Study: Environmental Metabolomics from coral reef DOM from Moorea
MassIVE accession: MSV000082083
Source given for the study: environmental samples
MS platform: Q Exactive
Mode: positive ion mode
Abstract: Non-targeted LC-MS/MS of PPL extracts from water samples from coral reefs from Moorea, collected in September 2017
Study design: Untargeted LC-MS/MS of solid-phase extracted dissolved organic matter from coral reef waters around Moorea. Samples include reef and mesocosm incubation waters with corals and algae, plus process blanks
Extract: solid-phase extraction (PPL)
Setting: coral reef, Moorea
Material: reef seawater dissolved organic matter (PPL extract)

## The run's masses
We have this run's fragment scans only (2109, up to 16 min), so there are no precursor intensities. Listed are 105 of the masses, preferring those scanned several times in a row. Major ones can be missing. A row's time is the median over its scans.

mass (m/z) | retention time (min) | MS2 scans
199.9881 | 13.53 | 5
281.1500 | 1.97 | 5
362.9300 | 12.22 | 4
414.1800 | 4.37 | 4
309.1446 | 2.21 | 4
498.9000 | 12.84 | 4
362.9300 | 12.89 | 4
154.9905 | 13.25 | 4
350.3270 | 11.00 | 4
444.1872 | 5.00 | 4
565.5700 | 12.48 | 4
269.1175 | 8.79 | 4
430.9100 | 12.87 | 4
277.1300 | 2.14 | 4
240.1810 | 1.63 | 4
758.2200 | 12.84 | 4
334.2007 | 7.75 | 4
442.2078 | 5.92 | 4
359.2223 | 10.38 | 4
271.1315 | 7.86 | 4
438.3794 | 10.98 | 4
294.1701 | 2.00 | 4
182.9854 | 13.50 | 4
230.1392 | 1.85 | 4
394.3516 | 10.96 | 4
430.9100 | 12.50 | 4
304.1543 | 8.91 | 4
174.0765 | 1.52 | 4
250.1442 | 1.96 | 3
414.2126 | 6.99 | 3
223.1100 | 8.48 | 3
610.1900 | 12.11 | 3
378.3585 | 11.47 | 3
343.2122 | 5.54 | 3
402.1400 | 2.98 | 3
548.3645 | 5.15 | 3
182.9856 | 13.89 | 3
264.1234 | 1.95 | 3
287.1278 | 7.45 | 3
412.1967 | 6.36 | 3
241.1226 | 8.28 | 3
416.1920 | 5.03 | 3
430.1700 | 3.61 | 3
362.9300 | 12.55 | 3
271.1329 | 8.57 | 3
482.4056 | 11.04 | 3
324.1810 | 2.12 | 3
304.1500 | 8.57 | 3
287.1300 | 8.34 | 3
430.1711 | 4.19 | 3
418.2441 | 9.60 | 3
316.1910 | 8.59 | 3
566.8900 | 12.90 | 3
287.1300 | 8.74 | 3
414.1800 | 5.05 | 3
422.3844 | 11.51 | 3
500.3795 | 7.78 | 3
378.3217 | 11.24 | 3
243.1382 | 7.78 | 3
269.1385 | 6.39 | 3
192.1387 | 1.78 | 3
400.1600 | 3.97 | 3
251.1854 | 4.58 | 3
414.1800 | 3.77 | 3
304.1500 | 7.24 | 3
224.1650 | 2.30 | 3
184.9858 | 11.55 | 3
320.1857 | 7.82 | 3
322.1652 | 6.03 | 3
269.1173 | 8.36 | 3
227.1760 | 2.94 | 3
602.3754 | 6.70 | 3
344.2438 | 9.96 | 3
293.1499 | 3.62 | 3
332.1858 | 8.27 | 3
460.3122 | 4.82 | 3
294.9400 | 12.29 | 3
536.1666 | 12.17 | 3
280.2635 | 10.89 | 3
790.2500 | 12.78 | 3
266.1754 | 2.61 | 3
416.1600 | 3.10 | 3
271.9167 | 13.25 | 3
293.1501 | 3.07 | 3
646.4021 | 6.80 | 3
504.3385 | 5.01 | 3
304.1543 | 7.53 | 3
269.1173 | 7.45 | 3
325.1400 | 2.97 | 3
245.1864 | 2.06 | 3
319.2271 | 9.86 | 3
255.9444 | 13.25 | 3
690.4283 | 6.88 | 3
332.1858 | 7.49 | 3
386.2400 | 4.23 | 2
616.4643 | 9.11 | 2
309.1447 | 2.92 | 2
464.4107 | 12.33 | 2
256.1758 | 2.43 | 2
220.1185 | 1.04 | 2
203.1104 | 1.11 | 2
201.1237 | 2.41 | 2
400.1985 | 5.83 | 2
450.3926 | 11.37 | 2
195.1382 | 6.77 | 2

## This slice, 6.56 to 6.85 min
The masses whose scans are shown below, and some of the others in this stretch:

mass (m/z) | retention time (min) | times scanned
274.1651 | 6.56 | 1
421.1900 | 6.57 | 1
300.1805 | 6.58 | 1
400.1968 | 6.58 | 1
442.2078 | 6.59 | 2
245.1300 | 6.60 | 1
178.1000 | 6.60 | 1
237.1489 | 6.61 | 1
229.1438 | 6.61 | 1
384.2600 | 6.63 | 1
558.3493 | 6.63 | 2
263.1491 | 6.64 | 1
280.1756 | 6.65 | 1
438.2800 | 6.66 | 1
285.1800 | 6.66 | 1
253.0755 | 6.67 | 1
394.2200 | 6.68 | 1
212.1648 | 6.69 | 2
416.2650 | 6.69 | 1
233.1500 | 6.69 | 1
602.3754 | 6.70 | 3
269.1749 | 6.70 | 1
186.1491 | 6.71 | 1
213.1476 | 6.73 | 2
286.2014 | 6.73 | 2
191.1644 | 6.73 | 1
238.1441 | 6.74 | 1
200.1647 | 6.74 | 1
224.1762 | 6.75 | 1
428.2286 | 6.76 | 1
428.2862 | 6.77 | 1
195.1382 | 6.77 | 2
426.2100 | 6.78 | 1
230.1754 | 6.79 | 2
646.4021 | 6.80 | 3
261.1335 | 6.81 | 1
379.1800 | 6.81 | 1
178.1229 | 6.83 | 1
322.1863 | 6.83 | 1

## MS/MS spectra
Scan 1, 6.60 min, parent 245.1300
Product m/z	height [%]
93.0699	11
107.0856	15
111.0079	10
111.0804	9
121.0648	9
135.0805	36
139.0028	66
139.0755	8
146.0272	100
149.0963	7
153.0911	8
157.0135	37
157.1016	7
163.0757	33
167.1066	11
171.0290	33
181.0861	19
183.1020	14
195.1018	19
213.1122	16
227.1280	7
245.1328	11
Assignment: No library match. No confident formula. Small ions: 157.1016 C12H13+, 149.0963 C10H13O+, 139.0755 C8H11O2+, 135.0805 C9H11O+, 121.0648 C8H9O+, 111.0804 C7H11O+, 107.0856 C8H11+, 93.0699 C7H9+.

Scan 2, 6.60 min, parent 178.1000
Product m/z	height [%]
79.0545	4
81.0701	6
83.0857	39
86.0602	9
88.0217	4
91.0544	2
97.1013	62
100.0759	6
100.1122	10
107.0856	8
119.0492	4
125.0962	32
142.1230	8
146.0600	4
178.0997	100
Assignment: [M+H]+ of C8H16ClNO; best candidate, uncertain: 8-chlorooctanamide, NC(=O)CCCCCCCCl. Class: Fatty Acyls.
Ranked candidates for C8H16ClNO [M+H]+: 0.64 8-chlorooctanamide, NC(=O)CCCCCCCCl; 0.36 not listed
Peak assignments: m/z 178.0997 precursor; m/z 142.1230 C8H16NO+ (HCl lost); m/z 100.1122 C6H14N+ (C2H3ClO lost); m/z 100.0759 C5H10NO+ (C3H7Cl lost); m/z 97.1013 C7H13+ (CH4ClNO lost); m/z 86.0602 C4H8NO+ (C4H9Cl lost); m/z 83.0857 C6H11+ (C2H6ClNO lost); m/z 81.0701 C6H9+; m/z 79.0545 C6H7+

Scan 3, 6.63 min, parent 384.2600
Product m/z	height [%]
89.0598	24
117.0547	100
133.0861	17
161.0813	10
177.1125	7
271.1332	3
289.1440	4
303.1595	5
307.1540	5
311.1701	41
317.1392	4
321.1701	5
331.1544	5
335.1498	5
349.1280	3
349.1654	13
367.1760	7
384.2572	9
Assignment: [M+NH4]+ of C17H34O8; best candidate, uncertain: CCCCOCCOCCOCCOCCOCCOCC(=O)OC. Class: Carboxylic acids and derivatives.
Ranked candidates for C17H34O8 [M+NH4]+: 0.51 CCCCOCCOCCOCCOCCOCCOCC(=O)OC; 0.49 not listed
Peak assignments: m/z 384.2572 precursor; m/z 311.1701 C13H27O8+ (C4H11N lost); m/z 177.1125 C8H17O4+; m/z 161.0813 C7H13O4+; m/z 133.0861 C6H13O3+; m/z 117.0547 C5H9O3+; m/z 89.0598 C4H9O2+

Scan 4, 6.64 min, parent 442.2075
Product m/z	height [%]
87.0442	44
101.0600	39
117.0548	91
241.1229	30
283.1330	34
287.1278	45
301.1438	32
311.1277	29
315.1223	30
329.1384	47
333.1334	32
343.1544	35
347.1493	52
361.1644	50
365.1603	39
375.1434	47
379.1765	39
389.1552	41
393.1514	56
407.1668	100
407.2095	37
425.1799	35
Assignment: Likely formula C21H28O9 ([M+NH4]+, ion C21H32NO9+).
Peak assignments: m/z 425.1799 C21H29O9+ (NH3 lost); m/z 379.1765 C20H27O7+ (CH5NO2 lost); m/z 375.1434 C20H23O7+; m/z 365.1603 C19H25O7+ (C2H7NO2 lost); m/z 361.1644 C20H25O6+; m/z 347.1493 C19H23O6+; m/z 343.1544 C20H23O5+; m/z 333.1334 C18H21O6+; m/z 329.1384 C19H21O5+; m/z 315.1223 C18H19O5+; m/z 311.1277 C19H19O4+; m/z 301.1438 C18H21O4+; m/z 283.1330 C18H19O3+; m/z 241.1229 C16H17O2+; m/z 117.0548 C5H9O3+; m/z 101.0600 C5H9O2+; m/z 87.0442 C4H7O2+

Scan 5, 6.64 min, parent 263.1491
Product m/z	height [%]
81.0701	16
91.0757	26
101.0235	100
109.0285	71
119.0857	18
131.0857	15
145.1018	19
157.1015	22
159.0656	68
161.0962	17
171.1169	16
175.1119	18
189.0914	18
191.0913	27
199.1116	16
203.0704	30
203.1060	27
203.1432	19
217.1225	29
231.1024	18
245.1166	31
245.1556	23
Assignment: Likely formula C12H22O6 ([M+H]+, ion C12H23O6+).
Peak assignments: m/z 191.0913 C8H15O5+ (C4H8O lost); m/z 161.0962 C11H13O+; m/z 159.0656 C7H11O4+; m/z 145.1018 C11H13+; m/z 131.0857 C10H11+; m/z 119.0857 C9H11+; m/z 109.0285 C6H5O2+; m/z 101.0235 C4H5O3+; m/z 91.0757 C4H11O2+; m/z 81.0701 C6H9+

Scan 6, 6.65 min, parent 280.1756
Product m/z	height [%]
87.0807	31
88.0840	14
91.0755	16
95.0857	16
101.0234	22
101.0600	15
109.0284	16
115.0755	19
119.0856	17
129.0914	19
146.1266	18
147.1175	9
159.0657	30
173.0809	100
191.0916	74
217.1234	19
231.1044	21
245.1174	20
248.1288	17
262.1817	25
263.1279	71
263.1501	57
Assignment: Elutes with scan 5, and together they fit one molecule, C12H22O6, as [M+H]+ there and [M+NH4]+ here. So this ion is probably C12H26NO6+.

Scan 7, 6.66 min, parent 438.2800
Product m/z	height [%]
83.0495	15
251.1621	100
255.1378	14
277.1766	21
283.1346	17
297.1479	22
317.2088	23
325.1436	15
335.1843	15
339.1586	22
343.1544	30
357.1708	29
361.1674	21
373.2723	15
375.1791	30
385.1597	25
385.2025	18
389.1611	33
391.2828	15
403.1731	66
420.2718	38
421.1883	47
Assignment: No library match. No confident formula. Small ions: 83.0495 C5H7O+.

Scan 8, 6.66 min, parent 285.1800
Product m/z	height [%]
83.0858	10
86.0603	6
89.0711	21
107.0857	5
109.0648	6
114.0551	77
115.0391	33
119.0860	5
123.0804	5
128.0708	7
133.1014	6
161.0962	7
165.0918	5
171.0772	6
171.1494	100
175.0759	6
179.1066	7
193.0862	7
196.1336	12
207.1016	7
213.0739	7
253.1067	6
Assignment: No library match. No confident formula. Small ions: 171.1494 C9H19N2O+, 133.1014 C10H13+, 128.0708 C6H10NO2+, 123.0804 C8H11O+, 119.0860 C9H11+, 115.0391 C5H7O3+, 114.0551 C5H8NO2+, 109.0648 C7H9O+, 107.0857 C8H11+, 89.0711 C3H9N2O+, 86.0603 C4H8NO+, 83.0858 C6H11+.

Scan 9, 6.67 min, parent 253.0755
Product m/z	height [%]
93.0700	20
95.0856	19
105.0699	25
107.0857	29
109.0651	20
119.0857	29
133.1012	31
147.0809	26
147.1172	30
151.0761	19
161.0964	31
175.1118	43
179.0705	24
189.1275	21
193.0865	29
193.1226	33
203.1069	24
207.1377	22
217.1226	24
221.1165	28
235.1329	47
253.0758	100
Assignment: Ion formula probably C14H15NaOP+. This ion alone may not settle the call.

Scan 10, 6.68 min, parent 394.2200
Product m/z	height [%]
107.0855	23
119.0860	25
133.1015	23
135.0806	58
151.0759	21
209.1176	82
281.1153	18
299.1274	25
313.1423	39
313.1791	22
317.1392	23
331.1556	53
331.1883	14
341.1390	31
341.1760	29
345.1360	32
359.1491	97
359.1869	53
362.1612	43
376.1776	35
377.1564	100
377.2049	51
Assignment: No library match. No confident formula. Small ions: 151.0759 C9H11O2+, 135.0806 C9H11O+, 133.1015 C10H13+, 119.0860 C9H11+, 107.0855 C8H11+.

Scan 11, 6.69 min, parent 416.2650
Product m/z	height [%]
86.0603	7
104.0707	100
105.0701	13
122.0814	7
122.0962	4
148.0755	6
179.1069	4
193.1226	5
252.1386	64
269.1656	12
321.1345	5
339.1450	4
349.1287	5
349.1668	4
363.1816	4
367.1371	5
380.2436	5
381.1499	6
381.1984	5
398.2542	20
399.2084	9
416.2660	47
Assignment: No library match. No confident formula. Losses from the precursor: H2O to 398.2542. Small ions: 148.0755 C9H10NO+, 122.0814 C4H12NO3+, 105.0701 C8H9+, 104.0707 C4H10NO2+, 86.0603 C4H8NO+.

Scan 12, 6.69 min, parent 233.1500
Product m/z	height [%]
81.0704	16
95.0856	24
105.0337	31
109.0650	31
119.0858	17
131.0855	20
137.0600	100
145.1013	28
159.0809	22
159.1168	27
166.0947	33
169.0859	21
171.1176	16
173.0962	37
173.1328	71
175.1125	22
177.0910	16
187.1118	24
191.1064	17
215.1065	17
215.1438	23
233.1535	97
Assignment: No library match. No confident formula. Small ions: 109.0650 C7H9O+, 95.0856 C7H11+, 81.0704 C6H9+.

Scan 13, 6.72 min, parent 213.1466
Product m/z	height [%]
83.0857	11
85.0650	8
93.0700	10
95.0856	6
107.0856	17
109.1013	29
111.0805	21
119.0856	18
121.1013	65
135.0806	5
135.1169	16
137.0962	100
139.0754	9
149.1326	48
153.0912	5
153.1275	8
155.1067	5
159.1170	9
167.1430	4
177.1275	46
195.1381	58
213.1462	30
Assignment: Ion formula probably C10H22NaO3+. This ion alone may not settle the call.

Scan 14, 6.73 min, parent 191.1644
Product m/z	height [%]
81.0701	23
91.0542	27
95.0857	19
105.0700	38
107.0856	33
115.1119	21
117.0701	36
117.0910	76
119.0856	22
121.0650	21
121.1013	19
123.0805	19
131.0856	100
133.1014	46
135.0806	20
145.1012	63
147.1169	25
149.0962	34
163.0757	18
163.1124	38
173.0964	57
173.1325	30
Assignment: Likely formula C10H22O3 ([M+H]+, ion C10H23O3+). Some main peaks are unassigned, so the spectrum may be mixed.

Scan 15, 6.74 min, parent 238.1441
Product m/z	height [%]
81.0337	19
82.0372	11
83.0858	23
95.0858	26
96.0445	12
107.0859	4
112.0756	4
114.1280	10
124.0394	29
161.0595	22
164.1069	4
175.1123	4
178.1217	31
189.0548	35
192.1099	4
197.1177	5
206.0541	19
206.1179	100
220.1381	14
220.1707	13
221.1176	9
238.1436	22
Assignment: Composition C13H20NO3+; not identified further.
Peak assignments: m/z 238.1436 precursor; m/z 221.1176 C13H17O3+ (NH3 lost); m/z 206.1179 C12H16NO2+ (CH4O lost); m/z 197.1177 C11H17O3+ (C2H3N lost); m/z 164.1069 C10H14NO+ (C3H6O2 lost); m/z 161.0595 C10H9O2+; m/z 124.0394 C6H6NO2+; m/z 114.1280 C7H16N+; m/z 107.0859 C8H11+; m/z 96.0445 C5H6NO+; m/z 95.0858 C7H11+; m/z 83.0858 C6H11+; m/z 81.0337 C5H5O+

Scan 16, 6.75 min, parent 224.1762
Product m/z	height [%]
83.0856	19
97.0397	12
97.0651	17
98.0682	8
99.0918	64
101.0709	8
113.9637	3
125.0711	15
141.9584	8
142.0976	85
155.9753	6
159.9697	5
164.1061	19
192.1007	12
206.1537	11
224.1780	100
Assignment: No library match. Candidate ion formulas, none certain: C12H22N3O+ 0.41. Small ions: 142.0976 C6H12N3O+, 125.0711 C6H9N2O+, 101.0709 C4H9N2O+, 99.0918 C5H11N2+, 97.0651 C6H9O+, 97.0397 C4H5N2O+, 83.0856 C6H11+.

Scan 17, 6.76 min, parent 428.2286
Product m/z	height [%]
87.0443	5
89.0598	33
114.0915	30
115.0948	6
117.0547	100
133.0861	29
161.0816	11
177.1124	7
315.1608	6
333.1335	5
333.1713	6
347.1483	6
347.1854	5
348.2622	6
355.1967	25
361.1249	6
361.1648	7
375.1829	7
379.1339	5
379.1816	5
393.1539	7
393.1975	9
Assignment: Ion formula probably C21H34NO8+. A better scan would help confirm this.
Peak assignments: m/z 361.1648 C20H25O6+; m/z 347.1854 C20H27O5+; m/z 333.1335 C18H21O6+; m/z 177.1124 C8H17O4+; m/z 161.0816 C7H13O4+; m/z 133.0861 C6H13O3+; m/z 117.0547 C5H9O3+; m/z 89.0598 C4H9O2+; m/z 87.0443 C4H7O2+

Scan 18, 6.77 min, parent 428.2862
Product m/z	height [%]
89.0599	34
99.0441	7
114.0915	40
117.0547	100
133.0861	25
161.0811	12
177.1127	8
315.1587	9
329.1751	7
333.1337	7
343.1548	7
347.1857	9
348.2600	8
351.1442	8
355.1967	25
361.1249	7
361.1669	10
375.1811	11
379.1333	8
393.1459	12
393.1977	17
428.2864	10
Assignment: Ion formula probably C19H42NO9+.
Peak assignments: m/z 428.2864 precursor; m/z 355.1967 C15H31O9+ (C4H11N lost); m/z 177.1127 C8H17O4+; m/z 161.0811 C7H13O4+; m/z 133.0861 C6H13O3+; m/z 117.0547 C5H9O3+; m/z 99.0441 C5H7O2+; m/z 89.0599 C4H9O2+

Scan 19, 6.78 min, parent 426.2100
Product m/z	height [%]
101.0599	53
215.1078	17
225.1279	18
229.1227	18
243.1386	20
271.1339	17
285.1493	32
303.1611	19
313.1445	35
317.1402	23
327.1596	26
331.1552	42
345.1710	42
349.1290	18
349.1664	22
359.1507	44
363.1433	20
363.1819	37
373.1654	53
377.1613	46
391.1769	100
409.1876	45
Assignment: Ion formula probably C19H33NNaO8+. This ion alone may not settle the call.

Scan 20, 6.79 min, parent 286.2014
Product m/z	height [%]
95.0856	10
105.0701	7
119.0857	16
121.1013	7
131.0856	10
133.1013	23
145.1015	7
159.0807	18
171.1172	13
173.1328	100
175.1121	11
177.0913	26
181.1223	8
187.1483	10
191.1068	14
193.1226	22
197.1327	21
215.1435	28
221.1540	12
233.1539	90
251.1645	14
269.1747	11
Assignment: Composition C15H28NO4+; not identified further.
Peak assignments: m/z 269.1747 C15H25O4+ (NH3 lost); m/z 251.1645 C15H23O3+ (H2O + NH3 lost); m/z 233.1539 C15H21O2+ (2 H2O + NH3 lost); m/z 221.1540 C14H21O2+; m/z 215.1435 C15H19O+; m/z 197.1327 C15H17+; m/z 193.1226 C12H17O2+; m/z 191.1068 C12H15O2+; m/z 187.1483 C14H19+; m/z 181.1223 C11H17O2+; m/z 175.1121 C12H15O+; m/z 173.1328 C13H17+; m/z 171.1172 C13H15+; m/z 145.1015 C11H13+; m/z 133.1013 C10H13+; m/z 131.0856 C10H11+; m/z 121.1013 C9H13+; m/z 119.0857 C9H11+; m/z 105.0701 C8H9+; m/z 95.0856 C7H11+

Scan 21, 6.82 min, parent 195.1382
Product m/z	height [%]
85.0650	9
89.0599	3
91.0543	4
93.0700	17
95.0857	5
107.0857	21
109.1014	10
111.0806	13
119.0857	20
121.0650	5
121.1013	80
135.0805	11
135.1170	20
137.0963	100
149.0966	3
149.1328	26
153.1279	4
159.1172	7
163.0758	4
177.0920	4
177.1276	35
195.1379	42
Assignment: Composition C12H19O2+; not identified further.
Peak assignments: m/z 195.1379 precursor; m/z 177.1276 C12H17O+ (H2O lost); m/z 159.1172 C12H15+ (2 H2O lost); m/z 153.1279 C10H17O+ (C2H2O lost); m/z 149.1328 C11H17+ (CH2O2 lost); m/z 137.0963 C9H13O+ (C3H6O lost); m/z 135.1170 C10H15+ (C2H4O2 lost); m/z 135.0805 C9H11O+ (C3H8O lost); m/z 121.1013 C9H13+ (C3H6O2 lost); m/z 121.0650 C8H9O+ (C4H10O lost); m/z 119.0857 C9H11+ (C3H8O2 lost); m/z 111.0806 C7H11O+ (C5H8O lost); m/z 109.1014 C8H13+ (C4H6O2 lost); m/z 107.0857 C8H11+ (C4H8O2 lost); m/z 95.0857 C7H11+; m/z 93.0700 C7H9+; m/z 85.0650 C5H9O+

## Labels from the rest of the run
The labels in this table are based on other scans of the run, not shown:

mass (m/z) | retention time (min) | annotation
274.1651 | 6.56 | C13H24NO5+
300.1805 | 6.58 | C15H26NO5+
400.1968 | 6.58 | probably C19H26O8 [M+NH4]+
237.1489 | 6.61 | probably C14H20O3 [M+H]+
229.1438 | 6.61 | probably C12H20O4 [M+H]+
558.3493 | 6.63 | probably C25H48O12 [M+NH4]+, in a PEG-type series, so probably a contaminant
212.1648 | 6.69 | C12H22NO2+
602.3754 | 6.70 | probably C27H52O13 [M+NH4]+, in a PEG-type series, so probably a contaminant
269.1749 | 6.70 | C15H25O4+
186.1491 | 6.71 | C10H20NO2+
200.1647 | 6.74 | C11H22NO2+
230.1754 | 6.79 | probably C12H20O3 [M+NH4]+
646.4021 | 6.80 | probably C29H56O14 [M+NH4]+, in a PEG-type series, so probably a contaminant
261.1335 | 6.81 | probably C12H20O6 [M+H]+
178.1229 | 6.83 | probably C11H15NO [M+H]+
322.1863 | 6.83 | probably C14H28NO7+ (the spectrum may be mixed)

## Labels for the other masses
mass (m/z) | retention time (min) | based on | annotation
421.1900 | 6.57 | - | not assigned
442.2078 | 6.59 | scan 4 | probably C21H28O9 [M+NH4]+
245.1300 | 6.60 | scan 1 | not assigned
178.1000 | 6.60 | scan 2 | tentatively 8-chlorooctanamide, C8H16ClNO [M+H]+
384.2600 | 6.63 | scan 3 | tentatively CCCCOCCOCCOCCOCCOCCOCC(=O)OC, C17H34O8 [M+NH4]+, usually a lab contaminant
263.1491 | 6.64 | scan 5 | probably C12H22O6 [M+H]+
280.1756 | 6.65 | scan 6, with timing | probably [M+NH4]+ of the molecule that gives 263.1491 (C12H22O6)
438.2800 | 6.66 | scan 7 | not assigned
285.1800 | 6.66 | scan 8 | not assigned
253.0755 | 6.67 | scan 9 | tentatively C14H15NaOP+
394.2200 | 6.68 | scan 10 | not assigned
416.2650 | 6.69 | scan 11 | not assigned
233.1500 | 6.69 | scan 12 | not assigned
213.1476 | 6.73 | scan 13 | tentatively C10H22NaO3+
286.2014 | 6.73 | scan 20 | C15H28NO4+
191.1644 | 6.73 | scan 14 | probably C10H22O3 [M+H]+ (the spectrum may be mixed)
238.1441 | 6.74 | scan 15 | C13H20NO3+
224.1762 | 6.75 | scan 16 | not assigned
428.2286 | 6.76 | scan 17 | tentatively C21H34NO8+
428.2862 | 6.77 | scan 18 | tentatively C19H42NO9+
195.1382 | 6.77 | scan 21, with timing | probably [M+H-H2O]+ of the molecule that gives 230.1754 (C12H20O3)
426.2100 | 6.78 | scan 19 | tentatively C19H33NNaO8+
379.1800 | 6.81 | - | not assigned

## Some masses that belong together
- At 6.64 min, 2 masses probably come from one molecule, C12H22O6: 263.1491 [M+H]+ and 280.1756 [M+NH4]+.
- At 6.79 min, 2 masses probably come from one molecule, C12H20O3: 230.1754 [M+NH4]+ and 195.1382 [M+H-H2O]+.